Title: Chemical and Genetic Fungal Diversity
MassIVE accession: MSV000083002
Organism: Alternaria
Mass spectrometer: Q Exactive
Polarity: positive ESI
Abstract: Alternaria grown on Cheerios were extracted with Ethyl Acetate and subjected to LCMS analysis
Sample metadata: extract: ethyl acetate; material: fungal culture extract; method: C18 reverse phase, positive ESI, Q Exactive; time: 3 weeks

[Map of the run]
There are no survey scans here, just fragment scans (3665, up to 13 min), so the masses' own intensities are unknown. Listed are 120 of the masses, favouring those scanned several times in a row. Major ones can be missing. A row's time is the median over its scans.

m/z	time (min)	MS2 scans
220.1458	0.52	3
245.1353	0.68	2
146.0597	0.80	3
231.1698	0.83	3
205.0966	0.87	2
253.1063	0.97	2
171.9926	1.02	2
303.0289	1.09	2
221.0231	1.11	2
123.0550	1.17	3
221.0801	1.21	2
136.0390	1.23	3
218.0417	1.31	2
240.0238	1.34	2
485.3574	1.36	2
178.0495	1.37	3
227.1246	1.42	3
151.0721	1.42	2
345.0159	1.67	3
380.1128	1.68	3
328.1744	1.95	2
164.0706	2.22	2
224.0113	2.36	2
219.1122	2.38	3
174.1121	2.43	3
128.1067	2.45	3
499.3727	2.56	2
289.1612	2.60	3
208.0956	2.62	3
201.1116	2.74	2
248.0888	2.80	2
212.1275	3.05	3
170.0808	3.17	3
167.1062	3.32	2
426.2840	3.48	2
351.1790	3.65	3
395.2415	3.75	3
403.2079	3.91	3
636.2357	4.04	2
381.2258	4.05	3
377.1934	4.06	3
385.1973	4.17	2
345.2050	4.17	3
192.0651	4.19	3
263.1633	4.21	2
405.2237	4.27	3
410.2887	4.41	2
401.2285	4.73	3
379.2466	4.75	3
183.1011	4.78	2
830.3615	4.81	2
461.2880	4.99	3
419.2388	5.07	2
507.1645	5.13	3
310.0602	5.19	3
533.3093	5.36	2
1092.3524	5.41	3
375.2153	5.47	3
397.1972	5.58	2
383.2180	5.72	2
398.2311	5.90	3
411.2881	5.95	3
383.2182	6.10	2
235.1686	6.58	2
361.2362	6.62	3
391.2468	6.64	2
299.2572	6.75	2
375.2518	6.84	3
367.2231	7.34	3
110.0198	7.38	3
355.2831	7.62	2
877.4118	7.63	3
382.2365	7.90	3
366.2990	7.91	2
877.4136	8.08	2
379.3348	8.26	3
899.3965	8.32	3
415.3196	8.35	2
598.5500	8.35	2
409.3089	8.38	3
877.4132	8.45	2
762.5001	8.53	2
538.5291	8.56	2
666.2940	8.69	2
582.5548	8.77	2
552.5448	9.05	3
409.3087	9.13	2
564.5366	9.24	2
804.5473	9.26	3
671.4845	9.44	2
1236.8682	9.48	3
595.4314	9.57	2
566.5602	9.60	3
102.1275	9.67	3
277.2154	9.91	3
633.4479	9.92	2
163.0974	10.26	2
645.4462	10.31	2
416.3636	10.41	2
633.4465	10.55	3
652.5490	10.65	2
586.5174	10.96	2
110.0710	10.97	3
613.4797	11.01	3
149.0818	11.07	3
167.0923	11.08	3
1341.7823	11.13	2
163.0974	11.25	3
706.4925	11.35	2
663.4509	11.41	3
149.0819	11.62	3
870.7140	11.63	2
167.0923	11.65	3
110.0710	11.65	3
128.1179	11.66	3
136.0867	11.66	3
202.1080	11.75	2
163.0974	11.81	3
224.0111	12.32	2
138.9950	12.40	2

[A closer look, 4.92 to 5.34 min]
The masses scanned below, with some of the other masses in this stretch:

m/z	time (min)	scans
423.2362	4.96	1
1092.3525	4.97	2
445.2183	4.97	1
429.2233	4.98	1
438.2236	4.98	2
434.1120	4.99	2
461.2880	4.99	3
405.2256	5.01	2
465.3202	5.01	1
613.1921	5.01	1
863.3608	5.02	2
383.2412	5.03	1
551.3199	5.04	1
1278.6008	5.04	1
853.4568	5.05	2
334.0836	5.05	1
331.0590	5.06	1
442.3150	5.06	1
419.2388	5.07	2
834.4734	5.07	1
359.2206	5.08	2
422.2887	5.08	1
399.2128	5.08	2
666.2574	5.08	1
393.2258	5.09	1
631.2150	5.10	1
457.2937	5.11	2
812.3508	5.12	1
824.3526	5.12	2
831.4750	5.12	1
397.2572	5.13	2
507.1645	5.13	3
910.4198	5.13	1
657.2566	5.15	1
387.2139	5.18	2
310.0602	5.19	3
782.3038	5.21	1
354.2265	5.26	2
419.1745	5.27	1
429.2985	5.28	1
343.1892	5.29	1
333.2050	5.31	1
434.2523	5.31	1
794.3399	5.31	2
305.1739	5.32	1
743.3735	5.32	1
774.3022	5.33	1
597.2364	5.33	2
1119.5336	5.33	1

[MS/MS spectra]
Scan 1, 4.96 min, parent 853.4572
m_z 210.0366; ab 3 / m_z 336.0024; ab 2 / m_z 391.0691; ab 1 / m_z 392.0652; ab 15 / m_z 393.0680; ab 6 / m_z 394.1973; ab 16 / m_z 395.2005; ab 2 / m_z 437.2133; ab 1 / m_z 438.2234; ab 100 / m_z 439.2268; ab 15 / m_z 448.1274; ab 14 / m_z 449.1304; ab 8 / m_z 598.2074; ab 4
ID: Ion formula probably C48H66N2NaO10+. This ion alone may not settle the call.
Assigned peaks:
  392.0652 C23H13NaO5+•
  394.1973 C22H29NNaO4+
  438.2234 C24H33NNaO5+
  448.1274 C27H21NaO5+•

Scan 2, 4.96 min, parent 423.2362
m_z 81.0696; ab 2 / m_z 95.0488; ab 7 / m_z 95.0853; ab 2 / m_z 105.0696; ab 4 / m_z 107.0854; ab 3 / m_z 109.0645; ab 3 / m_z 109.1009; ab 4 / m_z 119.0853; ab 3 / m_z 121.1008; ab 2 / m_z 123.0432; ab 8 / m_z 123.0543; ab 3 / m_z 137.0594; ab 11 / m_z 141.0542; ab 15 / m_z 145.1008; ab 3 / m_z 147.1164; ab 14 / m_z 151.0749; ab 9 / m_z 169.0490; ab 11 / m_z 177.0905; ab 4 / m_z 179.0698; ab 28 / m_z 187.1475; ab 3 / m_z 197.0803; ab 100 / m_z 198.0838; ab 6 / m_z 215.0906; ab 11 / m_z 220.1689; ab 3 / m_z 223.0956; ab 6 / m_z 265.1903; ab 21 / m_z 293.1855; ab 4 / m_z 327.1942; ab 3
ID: Ion formula probably C23H35O7+. This ion alone may not settle the call.
Assigned peaks:
  95.0488 C6H7O+
  105.0696 C8H9+
  109.1009 C8H13+
  123.0432 C7H7O2+
  137.0594 C8H9O2+
  141.0542 C7H9O3+
  147.1164 C11H15+
  151.0749 C9H11O2+
  169.0490 C8H9O4+
  179.0698 C10H11O3+
  197.0803 C10H13O4+
  215.0906 C10H15O5+
  223.0956 C12H15O4+

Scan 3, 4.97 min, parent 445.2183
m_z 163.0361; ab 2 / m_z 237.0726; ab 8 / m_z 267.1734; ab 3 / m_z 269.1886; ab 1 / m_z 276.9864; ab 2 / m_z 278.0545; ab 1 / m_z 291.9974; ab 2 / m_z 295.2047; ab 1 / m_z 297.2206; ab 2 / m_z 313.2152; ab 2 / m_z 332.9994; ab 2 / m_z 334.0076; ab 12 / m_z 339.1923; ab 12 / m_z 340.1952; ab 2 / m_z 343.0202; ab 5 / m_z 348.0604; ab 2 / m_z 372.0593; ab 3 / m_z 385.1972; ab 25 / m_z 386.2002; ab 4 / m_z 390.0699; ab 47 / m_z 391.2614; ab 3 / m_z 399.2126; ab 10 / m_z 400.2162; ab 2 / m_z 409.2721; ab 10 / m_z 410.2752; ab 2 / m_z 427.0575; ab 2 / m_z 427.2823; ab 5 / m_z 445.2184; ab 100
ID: Likely formula C23H34O7 ([M+Na]+, ion C23H34NaO7+).

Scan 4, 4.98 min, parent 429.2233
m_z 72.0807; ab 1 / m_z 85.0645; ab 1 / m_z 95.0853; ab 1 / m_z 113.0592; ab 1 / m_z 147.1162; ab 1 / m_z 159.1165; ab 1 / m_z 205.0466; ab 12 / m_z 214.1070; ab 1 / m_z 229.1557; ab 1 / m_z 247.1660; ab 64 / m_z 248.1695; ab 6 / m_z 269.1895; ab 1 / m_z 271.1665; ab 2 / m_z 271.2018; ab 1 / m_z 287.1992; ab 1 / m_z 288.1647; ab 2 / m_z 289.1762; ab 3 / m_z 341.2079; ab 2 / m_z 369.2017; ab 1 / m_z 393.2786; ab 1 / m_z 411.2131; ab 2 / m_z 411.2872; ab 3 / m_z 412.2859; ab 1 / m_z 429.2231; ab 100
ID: Likely formula C23H34O6 ([M+Na]+, ion C23H34NaO6+).
Assigned peaks:
  205.0466 C9H10NaO4+
  247.1660 C14H24NaO2+
  289.1762 C16H26NaO3+
  429.2231 C23H34NaO6+ (precursor)

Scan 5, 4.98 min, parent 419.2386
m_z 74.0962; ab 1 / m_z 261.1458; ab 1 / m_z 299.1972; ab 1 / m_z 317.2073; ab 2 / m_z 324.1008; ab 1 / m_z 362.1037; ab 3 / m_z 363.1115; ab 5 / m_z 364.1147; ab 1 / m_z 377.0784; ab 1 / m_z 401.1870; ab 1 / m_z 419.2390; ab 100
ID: Composition C22H36NaO6+; not identified further. This scan alone may not settle the call.

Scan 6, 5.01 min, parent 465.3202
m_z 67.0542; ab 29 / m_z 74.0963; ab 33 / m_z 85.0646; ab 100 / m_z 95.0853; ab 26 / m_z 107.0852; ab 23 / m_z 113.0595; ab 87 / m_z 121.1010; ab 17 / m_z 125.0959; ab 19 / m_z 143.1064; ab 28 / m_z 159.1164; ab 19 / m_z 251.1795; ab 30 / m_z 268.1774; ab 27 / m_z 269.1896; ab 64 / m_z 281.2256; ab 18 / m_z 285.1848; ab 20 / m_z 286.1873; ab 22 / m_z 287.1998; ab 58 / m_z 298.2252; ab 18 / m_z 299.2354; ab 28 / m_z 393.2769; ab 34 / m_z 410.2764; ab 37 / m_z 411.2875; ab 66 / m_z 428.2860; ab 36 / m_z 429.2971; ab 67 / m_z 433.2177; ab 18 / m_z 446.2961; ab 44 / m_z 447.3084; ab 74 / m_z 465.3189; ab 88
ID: Likely formula C27H44O6 ([M+H]+, ion C27H45O6+).
Assigned peaks:
  67.0542 C5H7+
  85.0646 C5H9O+
  95.0853 C7H11+
  107.0852 C8H11+
  113.0595 C6H9O2+
  125.0959 C8H13O+
  143.1064 C8H15O2+
  159.1164 C12H15+
  251.1795 C19H23+
  287.1998 C19H27O2+
  299.2354 C21H31O+
  393.2769 C27H37O2+
  411.2875 C27H39O3+
  447.3084 C27H43O5+
  465.3189 C27H45O6+ (precursor)

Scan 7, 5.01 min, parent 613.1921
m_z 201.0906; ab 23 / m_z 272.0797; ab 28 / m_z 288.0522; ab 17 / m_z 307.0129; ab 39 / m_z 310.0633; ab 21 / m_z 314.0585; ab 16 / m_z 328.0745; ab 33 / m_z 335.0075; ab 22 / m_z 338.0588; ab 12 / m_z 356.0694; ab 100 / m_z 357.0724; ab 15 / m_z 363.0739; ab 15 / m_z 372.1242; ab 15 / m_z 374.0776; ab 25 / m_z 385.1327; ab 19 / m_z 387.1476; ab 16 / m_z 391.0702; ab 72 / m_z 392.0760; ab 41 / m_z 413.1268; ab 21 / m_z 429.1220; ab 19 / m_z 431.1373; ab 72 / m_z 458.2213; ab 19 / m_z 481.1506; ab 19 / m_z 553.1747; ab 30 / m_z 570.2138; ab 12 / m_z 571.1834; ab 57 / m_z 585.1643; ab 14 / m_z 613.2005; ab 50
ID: Losses from the precursor: C5H8O4 to 481.1506. Formula: undetermined. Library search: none.

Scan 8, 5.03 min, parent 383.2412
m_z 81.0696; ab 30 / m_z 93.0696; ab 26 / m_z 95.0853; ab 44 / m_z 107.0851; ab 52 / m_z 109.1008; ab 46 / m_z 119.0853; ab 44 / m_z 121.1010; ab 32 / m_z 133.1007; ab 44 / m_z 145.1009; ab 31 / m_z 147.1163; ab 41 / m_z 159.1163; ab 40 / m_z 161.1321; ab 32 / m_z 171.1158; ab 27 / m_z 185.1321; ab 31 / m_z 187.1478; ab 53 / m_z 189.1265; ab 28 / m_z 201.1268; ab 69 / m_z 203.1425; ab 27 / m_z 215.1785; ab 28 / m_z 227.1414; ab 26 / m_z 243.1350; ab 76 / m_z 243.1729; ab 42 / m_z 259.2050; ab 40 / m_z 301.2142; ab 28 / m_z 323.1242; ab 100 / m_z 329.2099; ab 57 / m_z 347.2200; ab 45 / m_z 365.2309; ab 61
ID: Likely formula C21H34O6 ([M+H]+, ion C21H35O6+).
Assigned peaks:
  81.0696 C6H9+
  93.0696 C7H9+
  95.0853 C7H11+
  107.0851 C8H11+
  109.1008 C8H13+
  119.0853 C9H11+
  133.1007 C10H13+
  145.1009 C11H13+
  147.1163 C11H15+
  159.1163 C12H15+
  161.1321 C12H17+
  171.1158 C13H15+
  185.1321 C14H17+
  187.1478 C14H19+
  189.1265 C13H17O+
  201.1268 C14H17O+
  203.1425 C14H19O+
  215.1785 C16H23+
  259.2050 C18H27O+
  329.2099 C21H29O3+
  347.2200 C21H31O4+
  365.2309 C21H33O5+

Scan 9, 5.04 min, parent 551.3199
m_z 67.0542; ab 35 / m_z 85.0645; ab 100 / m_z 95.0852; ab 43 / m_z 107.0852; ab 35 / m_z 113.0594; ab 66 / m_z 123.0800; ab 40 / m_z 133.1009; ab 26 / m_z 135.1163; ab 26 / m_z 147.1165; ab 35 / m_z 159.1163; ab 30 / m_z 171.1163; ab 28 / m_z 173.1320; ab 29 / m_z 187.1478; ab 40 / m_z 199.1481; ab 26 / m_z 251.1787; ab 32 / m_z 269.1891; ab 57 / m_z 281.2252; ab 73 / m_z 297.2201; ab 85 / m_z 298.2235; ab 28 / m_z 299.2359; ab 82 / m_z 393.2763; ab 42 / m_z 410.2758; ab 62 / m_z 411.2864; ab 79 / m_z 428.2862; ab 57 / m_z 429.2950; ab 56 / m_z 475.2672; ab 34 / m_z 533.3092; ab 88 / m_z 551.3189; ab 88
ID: Likely formula C30H46O9 ([M+H]+, ion C30H47O9+).
Assigned peaks:
  67.0542 C5H7+
  85.0645 C5H9O+
  95.0852 C7H11+
  107.0852 C8H11+
  113.0594 C6H9O2+
  123.0800 C8H11O+
  133.1009 C10H13+
  135.1163 C10H15+
  147.1165 C11H15+
  159.1163 C12H15+
  171.1163 C13H15+
  173.1320 C13H17+
  187.1478 C14H19+
  199.1481 C15H19+
  251.1787 C19H23+
  269.1891 C19H25O+
  281.2252 C21H29+
  297.2201 C21H29O+
  299.2359 C21H31O+
  475.2672 C27H39O7+
  533.3092 C30H45O8+
  551.3189 C30H47O9+ (precursor)

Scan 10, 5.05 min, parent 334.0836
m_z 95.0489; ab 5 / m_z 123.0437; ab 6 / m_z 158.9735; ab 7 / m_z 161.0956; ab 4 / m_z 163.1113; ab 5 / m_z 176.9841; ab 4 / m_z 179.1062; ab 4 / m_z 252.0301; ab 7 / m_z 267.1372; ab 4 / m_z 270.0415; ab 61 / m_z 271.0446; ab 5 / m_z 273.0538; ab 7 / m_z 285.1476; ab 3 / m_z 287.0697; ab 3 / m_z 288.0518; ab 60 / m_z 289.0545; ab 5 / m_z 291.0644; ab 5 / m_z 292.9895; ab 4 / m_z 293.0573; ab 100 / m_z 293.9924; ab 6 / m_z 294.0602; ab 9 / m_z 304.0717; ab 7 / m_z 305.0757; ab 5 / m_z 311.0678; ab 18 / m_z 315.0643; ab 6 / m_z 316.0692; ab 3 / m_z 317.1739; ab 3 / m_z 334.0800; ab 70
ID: Small ions: 163.1113 C11H15O+, 123.0437 C7H7O2+. Formula: undetermined. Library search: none.

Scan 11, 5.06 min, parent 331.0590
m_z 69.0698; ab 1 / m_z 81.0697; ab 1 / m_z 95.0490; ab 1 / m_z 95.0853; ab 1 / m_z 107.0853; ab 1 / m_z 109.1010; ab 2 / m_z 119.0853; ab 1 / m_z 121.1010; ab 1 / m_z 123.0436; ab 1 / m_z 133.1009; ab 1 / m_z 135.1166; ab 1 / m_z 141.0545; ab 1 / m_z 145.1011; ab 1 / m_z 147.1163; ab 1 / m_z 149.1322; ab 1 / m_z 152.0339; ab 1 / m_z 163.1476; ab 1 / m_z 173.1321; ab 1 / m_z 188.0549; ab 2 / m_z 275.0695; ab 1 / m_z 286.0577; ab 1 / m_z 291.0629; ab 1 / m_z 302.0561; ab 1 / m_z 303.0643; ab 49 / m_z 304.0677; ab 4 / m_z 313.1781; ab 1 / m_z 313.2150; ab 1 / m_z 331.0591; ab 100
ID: Ion formula probably C20H11O5+.
Structure candidates for C20H10O5 [M+H]+, most likely first:
  O=C1C(O)=c2c(c3ccc(=O)c4c(O)ccc2c4-3)-c2cccc(O)c21: 25%
  something else: 75%
Assigned peaks:
  303.0643 C19H11O4+
  331.0591 C20H11O5+ (precursor)

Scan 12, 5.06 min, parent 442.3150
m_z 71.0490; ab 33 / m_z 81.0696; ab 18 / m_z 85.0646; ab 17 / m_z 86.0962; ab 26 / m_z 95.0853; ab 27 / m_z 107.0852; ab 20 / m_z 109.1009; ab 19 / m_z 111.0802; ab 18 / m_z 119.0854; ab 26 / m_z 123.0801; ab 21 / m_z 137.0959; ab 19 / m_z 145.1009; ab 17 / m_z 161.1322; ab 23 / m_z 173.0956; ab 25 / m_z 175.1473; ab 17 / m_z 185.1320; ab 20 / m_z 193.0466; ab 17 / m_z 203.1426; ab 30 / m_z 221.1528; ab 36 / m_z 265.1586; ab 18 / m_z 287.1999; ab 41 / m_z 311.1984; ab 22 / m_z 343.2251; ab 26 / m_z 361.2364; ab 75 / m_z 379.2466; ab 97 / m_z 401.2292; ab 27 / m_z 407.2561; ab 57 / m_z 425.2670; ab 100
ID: Composition C24H44NO6+; not identified further. This scan alone may not settle the call.
Assigned peaks:
  71.0490 C4H7O+
  81.0696 C6H9+
  85.0646 C5H9O+
  86.0962 C5H12N+
  95.0853 C7H11+
  107.0852 C8H11+
  109.1009 C8H13+
  111.0802 C7H11O+
  119.0854 C9H11+
  123.0801 C8H11O+
  137.0959 C9H13O+
  145.1009 C11H13+
  161.1322 C12H17+
  173.0956 C12H13O+
  175.1473 C13H19+
  185.1320 C14H17+
  203.1426 C14H19O+
  221.1528 C14H21O2+
  343.2251 C22H31O3+
  361.2364 C22H33O4+
  379.2466 C22H35O5+

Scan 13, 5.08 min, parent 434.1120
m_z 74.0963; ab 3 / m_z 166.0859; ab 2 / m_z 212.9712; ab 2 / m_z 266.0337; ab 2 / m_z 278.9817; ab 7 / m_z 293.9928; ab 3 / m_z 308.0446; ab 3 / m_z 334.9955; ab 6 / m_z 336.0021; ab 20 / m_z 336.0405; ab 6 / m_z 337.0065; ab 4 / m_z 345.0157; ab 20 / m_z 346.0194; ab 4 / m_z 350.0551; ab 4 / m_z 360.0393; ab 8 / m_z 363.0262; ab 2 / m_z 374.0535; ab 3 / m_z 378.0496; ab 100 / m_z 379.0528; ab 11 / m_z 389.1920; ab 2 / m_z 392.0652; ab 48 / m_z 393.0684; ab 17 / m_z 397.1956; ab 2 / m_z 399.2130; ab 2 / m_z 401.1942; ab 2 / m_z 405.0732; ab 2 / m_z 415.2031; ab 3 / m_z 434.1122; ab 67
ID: Losses from the precursor: C3H6 to 392.0652, C4H8 to 378.0496. Tentative formulas, best first: C17H26NO8P2+ 0.43. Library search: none.

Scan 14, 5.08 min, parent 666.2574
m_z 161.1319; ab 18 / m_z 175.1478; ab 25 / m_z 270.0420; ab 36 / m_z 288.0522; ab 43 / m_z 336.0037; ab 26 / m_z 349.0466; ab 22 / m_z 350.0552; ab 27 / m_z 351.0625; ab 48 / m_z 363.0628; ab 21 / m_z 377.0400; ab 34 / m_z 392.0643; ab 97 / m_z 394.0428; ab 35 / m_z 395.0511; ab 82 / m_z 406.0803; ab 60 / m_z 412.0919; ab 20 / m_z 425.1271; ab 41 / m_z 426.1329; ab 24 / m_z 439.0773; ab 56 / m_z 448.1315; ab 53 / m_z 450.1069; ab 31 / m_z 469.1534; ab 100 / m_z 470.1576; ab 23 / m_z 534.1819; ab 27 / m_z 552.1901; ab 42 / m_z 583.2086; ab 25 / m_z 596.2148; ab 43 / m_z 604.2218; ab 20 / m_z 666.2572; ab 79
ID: Small ions: 161.1319 C12H17+. Formula: undetermined. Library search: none.

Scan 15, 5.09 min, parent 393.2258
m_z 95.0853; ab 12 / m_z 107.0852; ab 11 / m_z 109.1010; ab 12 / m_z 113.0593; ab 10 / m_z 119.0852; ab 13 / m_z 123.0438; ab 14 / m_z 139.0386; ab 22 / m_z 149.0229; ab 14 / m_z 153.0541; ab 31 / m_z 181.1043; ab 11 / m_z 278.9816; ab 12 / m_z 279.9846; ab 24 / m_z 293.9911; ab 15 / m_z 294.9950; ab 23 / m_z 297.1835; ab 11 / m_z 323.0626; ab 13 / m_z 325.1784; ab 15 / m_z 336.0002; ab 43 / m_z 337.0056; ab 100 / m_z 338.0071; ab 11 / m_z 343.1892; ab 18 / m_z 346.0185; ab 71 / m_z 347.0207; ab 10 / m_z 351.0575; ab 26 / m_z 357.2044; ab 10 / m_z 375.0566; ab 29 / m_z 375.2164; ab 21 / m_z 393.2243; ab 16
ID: Composition C22H33O6+; not identified further. This scan alone may not settle the call.

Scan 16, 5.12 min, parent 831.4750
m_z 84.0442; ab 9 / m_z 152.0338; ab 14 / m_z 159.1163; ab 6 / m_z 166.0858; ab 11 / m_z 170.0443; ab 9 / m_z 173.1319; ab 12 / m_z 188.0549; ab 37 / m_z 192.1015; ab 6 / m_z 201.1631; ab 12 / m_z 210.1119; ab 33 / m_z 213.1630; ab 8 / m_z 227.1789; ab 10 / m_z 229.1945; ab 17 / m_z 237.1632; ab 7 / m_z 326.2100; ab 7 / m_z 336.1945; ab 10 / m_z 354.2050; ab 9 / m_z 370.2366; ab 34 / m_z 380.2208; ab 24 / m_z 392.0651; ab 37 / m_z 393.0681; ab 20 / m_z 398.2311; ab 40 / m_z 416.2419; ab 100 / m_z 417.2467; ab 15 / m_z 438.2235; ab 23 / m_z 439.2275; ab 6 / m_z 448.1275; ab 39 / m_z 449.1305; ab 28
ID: Ion formula probably C48H67N2O10+.
Assigned peaks:
  84.0442 C4H6NO+
  152.0338 C7H6NO3+
  159.1163 C12H15+
  166.0858 C9H12NO2+
  170.0443 C7H8NO4+
  173.1319 C13H17+
  188.0549 C7H10NO5+
  192.1015 C11H14NO2+
  201.1631 C15H21+
  210.1119 C11H16NO3+
  213.1630 C16H21+
  227.1789 C17H23+
  229.1945 C17H25+
  237.1632 C18H21+
  326.2100 C21H28NO2+
  336.1945 C22H26NO2+
  354.2050 C22H28NO3+
  370.2366 C23H32NO3+
  380.2208 C24H30NO3+
  398.2311 C24H32NO4+
  416.2419 C24H34NO5+
  438.2235 C23H34O8+•

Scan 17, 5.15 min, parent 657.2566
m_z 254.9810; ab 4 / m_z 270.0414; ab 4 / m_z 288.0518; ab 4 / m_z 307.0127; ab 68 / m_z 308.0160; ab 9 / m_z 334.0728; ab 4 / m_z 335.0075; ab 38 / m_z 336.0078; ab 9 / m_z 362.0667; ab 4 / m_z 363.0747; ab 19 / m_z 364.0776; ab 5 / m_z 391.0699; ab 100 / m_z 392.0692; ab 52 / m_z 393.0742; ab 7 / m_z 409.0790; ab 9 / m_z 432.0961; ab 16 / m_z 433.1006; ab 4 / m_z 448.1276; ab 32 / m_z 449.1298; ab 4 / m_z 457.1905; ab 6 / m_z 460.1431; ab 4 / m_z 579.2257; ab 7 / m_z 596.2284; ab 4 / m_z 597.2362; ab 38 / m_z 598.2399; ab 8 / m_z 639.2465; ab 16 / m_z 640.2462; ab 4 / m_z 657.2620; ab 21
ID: Losses from the precursor: H2O to 639.2465, C2H4O2 to 597.2362. Formula: undetermined. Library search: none.

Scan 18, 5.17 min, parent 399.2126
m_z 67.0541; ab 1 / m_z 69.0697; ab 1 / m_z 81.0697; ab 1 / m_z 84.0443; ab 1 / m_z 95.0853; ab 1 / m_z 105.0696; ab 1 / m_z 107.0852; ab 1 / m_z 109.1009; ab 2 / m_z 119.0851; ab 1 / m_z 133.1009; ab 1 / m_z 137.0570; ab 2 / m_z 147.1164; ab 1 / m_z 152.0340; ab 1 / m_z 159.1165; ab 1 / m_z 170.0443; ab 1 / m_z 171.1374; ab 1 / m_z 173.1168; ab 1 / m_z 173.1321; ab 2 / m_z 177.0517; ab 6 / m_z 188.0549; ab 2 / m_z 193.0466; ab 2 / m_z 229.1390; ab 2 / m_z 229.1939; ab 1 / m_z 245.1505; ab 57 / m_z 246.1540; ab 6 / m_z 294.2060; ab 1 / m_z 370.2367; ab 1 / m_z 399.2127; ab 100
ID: Likely formula C22H32O5 ([M+Na]+, ion C22H32NaO5+).
Assigned peaks:
  109.1009 C8H13+
  137.0570 C6H10NaO2+
  177.0517 C8H10NaO3+
  193.0466 C8H10NaO4+
  245.1505 C14H22NaO2+
  399.2127 C22H32NaO5+ (precursor)

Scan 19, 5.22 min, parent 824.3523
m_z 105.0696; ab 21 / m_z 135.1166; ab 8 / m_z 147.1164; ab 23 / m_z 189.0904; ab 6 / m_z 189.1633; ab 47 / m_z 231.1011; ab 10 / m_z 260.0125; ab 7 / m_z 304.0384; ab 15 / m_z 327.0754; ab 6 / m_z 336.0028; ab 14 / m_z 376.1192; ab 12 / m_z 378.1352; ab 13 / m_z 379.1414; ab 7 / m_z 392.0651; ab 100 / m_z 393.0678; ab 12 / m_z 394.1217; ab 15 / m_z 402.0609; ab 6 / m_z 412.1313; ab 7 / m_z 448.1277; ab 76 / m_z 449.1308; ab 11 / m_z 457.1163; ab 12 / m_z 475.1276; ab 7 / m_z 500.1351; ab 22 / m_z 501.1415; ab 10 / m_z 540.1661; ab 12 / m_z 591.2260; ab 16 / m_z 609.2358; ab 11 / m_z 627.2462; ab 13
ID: Small ions: 147.1164 C11H15+, 135.1166 C10H15+, 105.0696 C8H9+. Formula: undetermined. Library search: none.

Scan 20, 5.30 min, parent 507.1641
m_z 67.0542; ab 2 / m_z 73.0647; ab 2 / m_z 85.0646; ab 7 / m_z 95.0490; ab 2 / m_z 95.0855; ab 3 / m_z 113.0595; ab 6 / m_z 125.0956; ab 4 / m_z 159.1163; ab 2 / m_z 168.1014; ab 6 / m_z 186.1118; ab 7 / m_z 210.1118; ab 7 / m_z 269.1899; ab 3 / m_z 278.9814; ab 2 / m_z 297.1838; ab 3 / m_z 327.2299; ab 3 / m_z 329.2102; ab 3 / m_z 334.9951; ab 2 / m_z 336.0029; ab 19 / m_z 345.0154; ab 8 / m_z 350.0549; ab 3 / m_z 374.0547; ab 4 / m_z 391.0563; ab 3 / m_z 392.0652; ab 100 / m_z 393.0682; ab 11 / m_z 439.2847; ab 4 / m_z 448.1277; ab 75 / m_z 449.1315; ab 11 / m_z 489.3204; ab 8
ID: Small ions: 113.0595 C6H9O2+, 85.0646 C5H9O+. Formula: undetermined. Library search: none.

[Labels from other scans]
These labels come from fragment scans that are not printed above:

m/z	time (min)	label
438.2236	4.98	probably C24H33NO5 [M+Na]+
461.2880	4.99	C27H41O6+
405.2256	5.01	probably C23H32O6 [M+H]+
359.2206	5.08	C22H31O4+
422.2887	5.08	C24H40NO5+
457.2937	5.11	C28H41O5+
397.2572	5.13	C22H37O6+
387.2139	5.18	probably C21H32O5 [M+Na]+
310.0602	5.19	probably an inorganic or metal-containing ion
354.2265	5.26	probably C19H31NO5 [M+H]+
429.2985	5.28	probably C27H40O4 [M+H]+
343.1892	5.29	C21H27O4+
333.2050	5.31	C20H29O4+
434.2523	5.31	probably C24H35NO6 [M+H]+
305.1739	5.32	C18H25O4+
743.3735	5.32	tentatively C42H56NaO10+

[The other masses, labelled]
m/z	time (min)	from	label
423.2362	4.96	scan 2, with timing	probably [M+H]+ of the molecule that gives 445.2183 (C23H34O7)
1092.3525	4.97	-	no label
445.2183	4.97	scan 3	probably C23H34O7 [M+Na]+
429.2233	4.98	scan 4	probably C23H34O6 [M+Na]+
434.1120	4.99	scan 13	no label
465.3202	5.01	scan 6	probably C27H44O6 [M+H]+
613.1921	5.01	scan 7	no label
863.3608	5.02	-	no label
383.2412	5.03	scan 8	probably C21H34O6 [M+H]+
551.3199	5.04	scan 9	probably C30H46O9 [M+H]+
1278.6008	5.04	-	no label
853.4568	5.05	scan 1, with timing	probably [2M+Na]+ of the molecule that gives 438.2236 (C24H33NO5)
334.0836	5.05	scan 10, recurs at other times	no label (perhaps background, or a peak's tail)
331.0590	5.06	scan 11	tentatively C20H11O5+
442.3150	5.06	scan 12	probably C24H44NO6+
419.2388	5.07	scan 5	probably C22H36NaO6+
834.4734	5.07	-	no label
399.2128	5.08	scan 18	probably C22H32O5 [M+Na]+
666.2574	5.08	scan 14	no label
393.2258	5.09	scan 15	probably C22H33O6+
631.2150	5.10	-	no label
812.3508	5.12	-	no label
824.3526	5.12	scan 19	no label
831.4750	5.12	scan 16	tentatively C48H67N2O10+
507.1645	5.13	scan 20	no label
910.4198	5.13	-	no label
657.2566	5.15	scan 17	no label
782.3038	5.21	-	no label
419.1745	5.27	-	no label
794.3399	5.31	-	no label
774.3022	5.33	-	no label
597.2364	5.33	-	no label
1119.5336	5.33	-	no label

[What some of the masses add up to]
- At 4.97 min, 2 masses probably come from one molecule, C23H34O7: 445.2183 [M+Na]+ and 423.2362 [M+H]+.
- At 4.98 min, 2 masses probably come from one molecule, C24H33NO5: 438.2236 [M+Na]+ and 853.4568 [2M+Na]+.